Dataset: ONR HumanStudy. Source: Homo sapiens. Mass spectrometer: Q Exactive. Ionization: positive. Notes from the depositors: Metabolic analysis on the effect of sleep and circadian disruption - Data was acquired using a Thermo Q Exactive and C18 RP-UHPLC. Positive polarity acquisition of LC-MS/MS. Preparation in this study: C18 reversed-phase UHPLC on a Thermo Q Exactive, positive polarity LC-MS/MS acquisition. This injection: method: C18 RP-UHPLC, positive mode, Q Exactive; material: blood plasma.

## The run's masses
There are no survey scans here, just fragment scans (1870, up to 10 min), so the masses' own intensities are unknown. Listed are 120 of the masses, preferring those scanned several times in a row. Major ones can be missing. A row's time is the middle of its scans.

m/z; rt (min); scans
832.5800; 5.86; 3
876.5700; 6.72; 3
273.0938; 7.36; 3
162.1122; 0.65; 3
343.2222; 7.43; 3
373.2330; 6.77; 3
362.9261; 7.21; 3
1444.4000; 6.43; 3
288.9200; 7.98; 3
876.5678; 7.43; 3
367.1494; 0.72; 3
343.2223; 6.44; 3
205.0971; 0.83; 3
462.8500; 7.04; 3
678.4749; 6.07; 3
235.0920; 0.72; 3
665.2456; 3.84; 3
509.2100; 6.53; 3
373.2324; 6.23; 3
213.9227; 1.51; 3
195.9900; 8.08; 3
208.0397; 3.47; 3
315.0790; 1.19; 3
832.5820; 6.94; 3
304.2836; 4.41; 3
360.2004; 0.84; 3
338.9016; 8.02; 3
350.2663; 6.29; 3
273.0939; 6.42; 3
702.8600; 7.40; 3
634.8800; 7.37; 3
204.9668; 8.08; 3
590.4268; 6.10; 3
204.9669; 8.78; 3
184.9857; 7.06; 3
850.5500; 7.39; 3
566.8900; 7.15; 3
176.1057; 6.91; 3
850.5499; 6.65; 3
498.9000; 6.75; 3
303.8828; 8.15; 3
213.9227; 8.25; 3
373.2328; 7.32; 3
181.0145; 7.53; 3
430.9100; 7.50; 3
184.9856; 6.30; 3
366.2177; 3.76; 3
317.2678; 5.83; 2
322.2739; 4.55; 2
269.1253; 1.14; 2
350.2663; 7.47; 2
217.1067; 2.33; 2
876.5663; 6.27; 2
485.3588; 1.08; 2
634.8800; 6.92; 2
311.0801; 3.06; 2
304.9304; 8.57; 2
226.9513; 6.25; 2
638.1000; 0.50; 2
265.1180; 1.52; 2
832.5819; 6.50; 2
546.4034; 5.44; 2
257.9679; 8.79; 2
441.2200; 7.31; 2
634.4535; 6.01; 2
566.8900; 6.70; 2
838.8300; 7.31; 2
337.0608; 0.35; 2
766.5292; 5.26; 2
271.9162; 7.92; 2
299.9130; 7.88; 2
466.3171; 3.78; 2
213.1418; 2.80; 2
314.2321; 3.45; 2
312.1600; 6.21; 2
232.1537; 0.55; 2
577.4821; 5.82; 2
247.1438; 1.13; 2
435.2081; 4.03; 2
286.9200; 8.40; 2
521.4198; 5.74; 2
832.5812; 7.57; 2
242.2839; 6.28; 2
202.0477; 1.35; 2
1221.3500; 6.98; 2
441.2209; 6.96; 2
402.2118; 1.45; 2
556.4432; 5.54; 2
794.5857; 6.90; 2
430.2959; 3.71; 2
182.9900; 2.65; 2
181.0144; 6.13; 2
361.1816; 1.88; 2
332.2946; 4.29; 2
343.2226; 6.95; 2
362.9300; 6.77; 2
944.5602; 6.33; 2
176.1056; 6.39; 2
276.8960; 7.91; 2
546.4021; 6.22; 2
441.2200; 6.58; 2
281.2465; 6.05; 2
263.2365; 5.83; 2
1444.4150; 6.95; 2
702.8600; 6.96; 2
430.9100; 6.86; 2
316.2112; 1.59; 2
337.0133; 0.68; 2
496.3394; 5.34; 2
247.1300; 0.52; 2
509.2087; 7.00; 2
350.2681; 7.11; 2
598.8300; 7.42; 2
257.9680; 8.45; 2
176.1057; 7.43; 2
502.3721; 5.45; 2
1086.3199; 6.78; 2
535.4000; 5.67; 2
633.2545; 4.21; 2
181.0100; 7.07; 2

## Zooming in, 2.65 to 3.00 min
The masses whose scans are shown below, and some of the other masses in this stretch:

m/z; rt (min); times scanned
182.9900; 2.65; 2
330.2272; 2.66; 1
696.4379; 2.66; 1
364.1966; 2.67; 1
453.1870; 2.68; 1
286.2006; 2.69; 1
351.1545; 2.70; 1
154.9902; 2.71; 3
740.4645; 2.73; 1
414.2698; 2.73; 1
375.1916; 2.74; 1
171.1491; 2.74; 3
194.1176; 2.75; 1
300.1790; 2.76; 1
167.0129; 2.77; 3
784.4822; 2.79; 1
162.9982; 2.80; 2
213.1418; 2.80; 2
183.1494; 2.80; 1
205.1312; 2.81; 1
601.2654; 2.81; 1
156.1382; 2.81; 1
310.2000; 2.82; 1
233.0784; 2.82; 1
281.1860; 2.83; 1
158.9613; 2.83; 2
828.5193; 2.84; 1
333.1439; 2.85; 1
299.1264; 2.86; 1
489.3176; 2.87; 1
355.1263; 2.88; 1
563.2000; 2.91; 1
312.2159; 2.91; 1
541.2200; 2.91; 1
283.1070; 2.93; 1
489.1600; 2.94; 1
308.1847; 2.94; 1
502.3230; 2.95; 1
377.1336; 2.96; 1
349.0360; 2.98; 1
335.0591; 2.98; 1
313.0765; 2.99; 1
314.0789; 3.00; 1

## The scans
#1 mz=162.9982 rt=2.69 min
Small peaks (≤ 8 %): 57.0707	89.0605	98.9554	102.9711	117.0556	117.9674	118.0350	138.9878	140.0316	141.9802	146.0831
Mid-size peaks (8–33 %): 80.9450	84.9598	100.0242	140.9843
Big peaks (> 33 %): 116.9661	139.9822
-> Reads as inorganic or metal-containing ion. Estimated probability 0.80.

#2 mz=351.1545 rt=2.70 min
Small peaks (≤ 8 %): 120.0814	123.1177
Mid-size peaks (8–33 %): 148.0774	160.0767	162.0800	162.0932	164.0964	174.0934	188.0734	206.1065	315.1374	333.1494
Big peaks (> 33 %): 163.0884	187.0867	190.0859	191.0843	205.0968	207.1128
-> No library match. No formula scored well. Neutral losses: C6H10O4 to 205.0968. Small ions: 123.1177 C9H15+, 120.0814 C8H10N+.

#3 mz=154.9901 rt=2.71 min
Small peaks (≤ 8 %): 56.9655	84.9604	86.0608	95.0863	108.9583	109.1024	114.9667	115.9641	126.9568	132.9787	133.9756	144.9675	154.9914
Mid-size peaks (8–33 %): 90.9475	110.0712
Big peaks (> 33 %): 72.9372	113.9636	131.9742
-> Reads as inorganic or metal-containing ion. Estimated probability 0.80.

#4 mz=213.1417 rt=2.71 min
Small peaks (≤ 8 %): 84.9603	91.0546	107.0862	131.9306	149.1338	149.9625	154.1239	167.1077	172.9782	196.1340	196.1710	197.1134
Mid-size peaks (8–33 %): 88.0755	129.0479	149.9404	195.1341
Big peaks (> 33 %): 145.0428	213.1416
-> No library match. No formula scored well. Small ions: 107.0862 C8H11+.

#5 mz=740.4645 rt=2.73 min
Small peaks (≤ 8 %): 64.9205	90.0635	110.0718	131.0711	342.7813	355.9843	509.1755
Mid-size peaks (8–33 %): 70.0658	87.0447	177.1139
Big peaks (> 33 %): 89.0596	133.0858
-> [M+NH4]+ of C32H66O17, probably HO-PEG16-OH, OCCOCCOCCOCCOCCOCCOCCOCCOCCOCCOCCOCCOCCOCCOCCOCCO. Estimated probability 0.83. Class: Organooxygen compounds.
Fragment ions: 87.0447 C4H7O2+ | 89.0596 C4H9O2+ | 131.0711 C6H11O3+ | 133.0858 C6H13O3+ | 177.1139 C11H15NO+•
Chance of each structure for C32H66O17 [M+NH4]+: HO-PEG16-OH, OCCOCCOCCOCCOCCOCCOCCOCCOCCOCCOCCOCCOCCOCCOCCOCCO, p=0.83 | not listed, p=0.17

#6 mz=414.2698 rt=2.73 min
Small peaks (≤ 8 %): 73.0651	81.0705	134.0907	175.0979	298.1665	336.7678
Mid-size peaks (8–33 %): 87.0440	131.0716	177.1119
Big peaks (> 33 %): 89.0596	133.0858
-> The ion is C18H40NO9+. Estimated probability 0.99. Class: Organooxygen compounds.
Fragment ions: 87.0440 C4H7O2+ | 89.0596 C4H9O2+ | 133.0858 C6H13O3+ | 177.1119 C8H17O4+
Chance of each structure: C=COCCOCCOCCOCCOCCOCCOCCOCCO as [M+NH4]+, p=0.45 | NCCOCCOCCOCCOCCOCCOCCOCCOCCO as [M+H]+, p=0.21 | CCCC(=O)OCCOCCOCCOCCOCCOCCOCCO as [M+NH4]+, p=0.04 | not listed, p=0.30

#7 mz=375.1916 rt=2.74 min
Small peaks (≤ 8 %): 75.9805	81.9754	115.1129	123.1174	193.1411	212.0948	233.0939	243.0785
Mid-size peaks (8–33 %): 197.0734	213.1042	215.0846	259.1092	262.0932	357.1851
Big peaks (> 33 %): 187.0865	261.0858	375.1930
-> Best ion formula, uncertain: C20H27N2O5+. This scan alone may not settle the call. Estimated probability 0.73.
Fragment ions: 123.1174 C9H15+ | 187.0865 C11H11N2O+ | 215.0846 C17H11+ | 259.1092 C14H15N2O3+ | 261.0858 C13H13N2O4+ | 262.0932 C13H14N2O4+• | 375.1930 C20H27N2O5+ precursor
Chance of each structure for C20H26N2O5 [M+H]+: CC(C)CC1(C(=O)O)NC(c2ccccc2O)C2C(=O)N(C(C)C)C(=O)C21, p=0.10 | not listed, p=0.90

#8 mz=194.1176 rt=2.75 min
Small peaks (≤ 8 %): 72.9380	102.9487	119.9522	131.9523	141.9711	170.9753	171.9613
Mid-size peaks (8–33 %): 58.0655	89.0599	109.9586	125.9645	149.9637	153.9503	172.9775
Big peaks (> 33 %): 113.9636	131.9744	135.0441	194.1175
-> Best ion formula, uncertain: C11H16NO2+.

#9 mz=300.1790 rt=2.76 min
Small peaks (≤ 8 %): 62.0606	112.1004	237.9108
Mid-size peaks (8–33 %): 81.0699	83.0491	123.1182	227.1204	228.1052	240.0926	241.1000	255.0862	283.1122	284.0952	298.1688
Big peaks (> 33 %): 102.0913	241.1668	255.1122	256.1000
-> The ion is C15H26NO5+. This scan alone may not settle the call.

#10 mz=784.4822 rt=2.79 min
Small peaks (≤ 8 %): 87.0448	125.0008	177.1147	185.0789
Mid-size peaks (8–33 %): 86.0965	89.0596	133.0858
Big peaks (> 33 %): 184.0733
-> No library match. No formula scored well. Small ions: 89.0596 C4H9O2+, 86.0965 C5H12N+.

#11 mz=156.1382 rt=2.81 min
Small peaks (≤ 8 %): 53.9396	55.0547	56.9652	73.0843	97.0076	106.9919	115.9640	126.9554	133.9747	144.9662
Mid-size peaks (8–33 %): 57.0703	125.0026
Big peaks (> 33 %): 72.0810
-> Likely formula C9H17NO ([M+H]+, ion C9H18NO+). Estimated probability 0.79.
Fragment ions: 57.0703 C4H9+ loss of C5H9NO | 72.0810 C4H10N+ loss of C5H8O

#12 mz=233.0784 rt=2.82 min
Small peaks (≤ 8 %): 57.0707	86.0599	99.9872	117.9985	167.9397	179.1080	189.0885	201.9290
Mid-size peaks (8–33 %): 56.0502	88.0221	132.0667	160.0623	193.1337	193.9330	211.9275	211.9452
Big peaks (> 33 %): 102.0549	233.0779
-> Best ion formula, uncertain: C11H14NaO4+. This ion alone may not settle the call. Some main peaks are unassigned, so the spectrum may be mixed.

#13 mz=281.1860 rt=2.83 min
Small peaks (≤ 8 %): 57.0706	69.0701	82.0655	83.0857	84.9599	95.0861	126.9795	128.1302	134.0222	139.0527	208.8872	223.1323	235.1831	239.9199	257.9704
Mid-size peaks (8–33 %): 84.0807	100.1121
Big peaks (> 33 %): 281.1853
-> Likely formula C15H24N2O3 ([M+H]+, ion C15H25N2O3+). Estimated probability 0.86.
Fragment ions: 57.0706 C4H9+ | 69.0701 C5H9+ | 82.0655 C5H8N+ | 83.0857 C6H11+ | 84.0807 C5H10N+ | 95.0861 C7H11+ | 100.1121 C6H14N+ | 223.1323 C13H19O3+ loss of C2H6N2 | 281.1853 C15H25N2O3+ precursor

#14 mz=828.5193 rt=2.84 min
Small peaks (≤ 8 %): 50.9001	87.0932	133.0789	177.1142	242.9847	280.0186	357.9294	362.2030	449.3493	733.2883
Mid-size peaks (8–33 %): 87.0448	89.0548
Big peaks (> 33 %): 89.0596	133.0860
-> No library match. No formula scored well. Small ions: 89.0596 C4H9O2+, 87.0448 C4H7O2+.

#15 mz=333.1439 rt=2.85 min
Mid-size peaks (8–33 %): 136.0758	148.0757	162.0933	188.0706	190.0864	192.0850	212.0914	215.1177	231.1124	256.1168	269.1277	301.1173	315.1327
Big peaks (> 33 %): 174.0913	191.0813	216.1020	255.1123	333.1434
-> Likely formula C17H20N2O5 ([M+H]+, ion C17H21N2O5+). Estimated probability 0.87.
Fragment ions: 136.0758 C8H10NO+ | 148.0757 C9H10NO+ | 174.0913 C11H12NO+ | 188.0706 C11H10NO2+ | 190.0864 C11H12NO2+ | 191.0813 C10H11N2O2+ | 212.0914 C10H14NO4+ | 215.1177 C13H15N2O+ | 216.1020 C13H14NO2+ | 231.1124 C13H15N2O2+ | 255.1123 C15H15N2O2+ loss of C2H6O3 | 269.1277 C16H17N2O2+ loss of CH2O2 + H2O | 301.1173 C16H17N2O4+ loss of CH4O | 315.1327 C17H19N2O4+ loss of H2O | 333.1434 C17H21N2O5+ precursor

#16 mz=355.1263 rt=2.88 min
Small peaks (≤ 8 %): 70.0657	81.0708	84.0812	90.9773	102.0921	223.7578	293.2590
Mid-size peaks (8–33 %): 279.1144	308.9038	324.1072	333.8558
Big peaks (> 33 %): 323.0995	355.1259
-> Elutes with scan 15, and together they fit one molecule, C17H20N2O5, as [M+H]+ there and [M+Na]+ here. That would make the ion C17H20N2NaO5+.
Fragment ions: 70.0657 C4H8N+ | 81.0708 C6H9+ | 84.0812 C5H10N+ | 102.0921 C5H12NO+ | 279.1144 C17H15N2O2+ | 323.0995 C16H16N2NaO4+ loss of CH4O | 324.1072 C16H17N2NaO4+• | 355.1259 C17H20N2NaO5+ precursor

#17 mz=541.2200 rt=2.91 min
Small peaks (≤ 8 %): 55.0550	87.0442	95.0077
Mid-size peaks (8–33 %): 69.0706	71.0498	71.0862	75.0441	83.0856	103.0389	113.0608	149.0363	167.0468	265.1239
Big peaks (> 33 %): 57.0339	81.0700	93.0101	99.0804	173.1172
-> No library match. Ranked ion formulas (unconfirmed): C26H38O10P+ 0.12. Small ions: 113.0608 C6H9O2+, 103.0389 C4H7O3+, 87.0442 C4H7O2+, 83.0856 C6H11+, 81.0700 C6H9+, 75.0441 C3H7O2+, 71.0862 C5H11+, 71.0498 C4H7O+, 69.0706 C5H9+, 57.0339 C3H5O+.

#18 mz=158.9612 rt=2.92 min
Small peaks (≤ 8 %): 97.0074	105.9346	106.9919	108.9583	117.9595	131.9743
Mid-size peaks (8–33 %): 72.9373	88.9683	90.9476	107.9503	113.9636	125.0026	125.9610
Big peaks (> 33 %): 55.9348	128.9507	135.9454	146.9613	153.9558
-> Reads as inorganic or metal-containing ion. Estimated probability 0.80.

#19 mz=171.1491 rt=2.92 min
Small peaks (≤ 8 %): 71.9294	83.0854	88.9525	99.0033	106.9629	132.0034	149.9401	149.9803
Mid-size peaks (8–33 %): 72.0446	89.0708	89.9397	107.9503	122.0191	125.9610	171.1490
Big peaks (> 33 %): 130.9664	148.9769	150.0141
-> Best ion formula, uncertain: C9H19N2O+. This scan alone may not settle the call. Some main peaks are unassigned, so the spectrum may be mixed.

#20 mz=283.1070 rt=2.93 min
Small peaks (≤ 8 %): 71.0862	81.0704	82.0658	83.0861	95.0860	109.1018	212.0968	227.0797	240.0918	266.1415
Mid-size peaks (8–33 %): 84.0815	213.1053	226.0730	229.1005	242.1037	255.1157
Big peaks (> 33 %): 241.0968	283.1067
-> Best ion formula, uncertain: C16H15N2O3+. This ion alone may not settle the call. Estimated probability 0.80.
Fragment ions: 81.0704 C6H9+ | 82.0658 C5H8N+ | 226.0730 C13H10N2O2+• | 241.0968 C14H13N2O2+ loss of C2H2O | 242.1037 C14H14N2O2+• | 283.1067 C16H15N2O3+ precursor

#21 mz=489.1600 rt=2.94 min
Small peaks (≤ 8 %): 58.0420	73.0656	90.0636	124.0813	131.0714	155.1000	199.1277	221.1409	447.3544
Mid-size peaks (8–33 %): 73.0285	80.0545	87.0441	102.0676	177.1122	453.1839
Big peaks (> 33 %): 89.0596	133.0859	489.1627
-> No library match. No formula scored well. Small ions: 89.0596 C4H9O2+, 87.0441 C4H7O2+, 73.0285 C3H5O2+.

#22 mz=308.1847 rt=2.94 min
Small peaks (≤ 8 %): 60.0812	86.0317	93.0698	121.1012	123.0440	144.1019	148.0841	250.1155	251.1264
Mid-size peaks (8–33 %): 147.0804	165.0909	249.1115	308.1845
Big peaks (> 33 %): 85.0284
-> The ion is C17H26NO4+. Estimated probability 1.00.
Fragment ions: 60.0812 C3H10N+ | 85.0284 C4H5O2+ | 147.0804 C10H11O+ | 165.0909 C10H13O2+ | 249.1115 C14H17O4+ loss of C3H9N | 308.1845 C17H26NO4+ precursor

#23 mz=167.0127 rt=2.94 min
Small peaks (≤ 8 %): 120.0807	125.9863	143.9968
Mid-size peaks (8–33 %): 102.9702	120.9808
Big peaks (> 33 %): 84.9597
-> Reads as inorganic or metal-containing ion. Estimated probability 0.80.

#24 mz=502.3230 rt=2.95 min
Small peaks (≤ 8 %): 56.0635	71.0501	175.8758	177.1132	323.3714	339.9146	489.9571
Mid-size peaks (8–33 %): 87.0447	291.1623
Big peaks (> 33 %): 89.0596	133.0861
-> The ion is C22H48NO11+. Estimated probability 1.00.
Fragment ions: 71.0501 C4H7O+ | 87.0447 C4H7O2+ | 89.0596 C4H9O2+ | 133.0861 C6H13O3+ | 177.1132 C8H17O4+
Chance of each structure: NCCOCCOCCOCCOCCOCCOCCOCCOCCOCCOCCO as [M+H]+, p=0.14 | C=COCCOCCOCCOCCOCCOCCOCCOCCOCCOCCO as [M+NH4]+, p=0.14 | 1,4,7,10,13,16,19,22,25,28,31-undecaoxacyclotritriacontane, C1COCCOCCOCCOCCOCCOCCOCCOCCOCCOCCO1 as [M+NH4]+, p=0.06 | CC(C)(C)OC(=O)COCCOCCOCCOCCOCCOCCOCCOCCO as [M+NH4]+, p=0.03 | not listed, p=0.63

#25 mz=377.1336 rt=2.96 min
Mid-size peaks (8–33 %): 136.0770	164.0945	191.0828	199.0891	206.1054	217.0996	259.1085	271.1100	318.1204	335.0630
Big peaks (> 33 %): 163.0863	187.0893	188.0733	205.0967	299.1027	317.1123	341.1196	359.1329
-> Reads as calcium adduct ion (CaC18H27NO3S+). Estimated probability 0.67.

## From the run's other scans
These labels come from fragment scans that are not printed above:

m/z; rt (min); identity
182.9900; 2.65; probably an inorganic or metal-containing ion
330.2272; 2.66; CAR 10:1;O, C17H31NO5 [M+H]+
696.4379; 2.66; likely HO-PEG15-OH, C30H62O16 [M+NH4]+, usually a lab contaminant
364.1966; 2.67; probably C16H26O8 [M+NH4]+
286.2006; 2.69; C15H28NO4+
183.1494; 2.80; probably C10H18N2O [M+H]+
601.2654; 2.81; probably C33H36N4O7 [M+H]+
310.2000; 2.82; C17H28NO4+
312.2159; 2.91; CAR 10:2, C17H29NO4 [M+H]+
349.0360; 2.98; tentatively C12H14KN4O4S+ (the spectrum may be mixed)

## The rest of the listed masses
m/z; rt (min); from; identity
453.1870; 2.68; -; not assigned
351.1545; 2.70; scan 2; not assigned
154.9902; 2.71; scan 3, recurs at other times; probably an inorganic or metal-containing ion (perhaps background, or a peak's tail)
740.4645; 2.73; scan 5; likely HO-PEG16-OH, C32H66O17 [M+NH4]+, usually a lab contaminant
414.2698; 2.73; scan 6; C18H40NO9+
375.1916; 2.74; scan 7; tentatively C20H27N2O5+
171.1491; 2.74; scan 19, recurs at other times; tentatively C9H19N2O+ (the spectrum may be mixed) (perhaps background, or a peak's tail)
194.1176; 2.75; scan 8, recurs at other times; tentatively C11H16NO2+ (perhaps background, or a peak's tail)
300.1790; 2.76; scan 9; probably C15H26NO5+
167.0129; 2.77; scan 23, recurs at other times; probably an inorganic or metal-containing ion (perhaps background, or a peak's tail)
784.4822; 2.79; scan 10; not assigned
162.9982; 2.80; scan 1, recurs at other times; probably an inorganic or metal-containing ion (perhaps background, or a peak's tail)
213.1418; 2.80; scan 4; not assigned
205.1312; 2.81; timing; probably [M+Na]+ of the molecule that gives 183.1494 (C10H18N2O)
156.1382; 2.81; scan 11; probably C9H17NO [M+H]+
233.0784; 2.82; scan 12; tentatively C11H14NaO4+ (the spectrum may be mixed)
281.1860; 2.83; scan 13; probably C15H24N2O3 [M+H]+
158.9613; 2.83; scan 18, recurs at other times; probably an inorganic or metal-containing ion (perhaps background, or a peak's tail)
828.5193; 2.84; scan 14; not assigned
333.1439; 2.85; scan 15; probably C17H20N2O5 [M+H]+
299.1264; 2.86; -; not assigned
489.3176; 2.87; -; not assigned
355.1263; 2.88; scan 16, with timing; probably [M+Na]+ of the molecule that gives 333.1439 (C17H20N2O5)
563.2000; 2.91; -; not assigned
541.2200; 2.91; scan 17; not assigned
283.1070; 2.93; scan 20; tentatively C16H15N2O3+
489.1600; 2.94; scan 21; not assigned
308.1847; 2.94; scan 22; C17H26NO4+
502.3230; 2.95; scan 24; C22H48NO11+
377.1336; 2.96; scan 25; probably a calcium adduct ion
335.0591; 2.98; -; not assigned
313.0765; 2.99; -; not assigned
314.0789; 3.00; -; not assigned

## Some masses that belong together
- At 2.80 min, 2 masses probably come from one molecule, C10H18N2O: 183.1494 [M+H]+ and 205.1312 [M+Na]+.
- At 2.85 min, 2 masses probably come from one molecule, C17H20N2O5: 333.1439 [M+H]+ and 355.1263 [M+Na]+.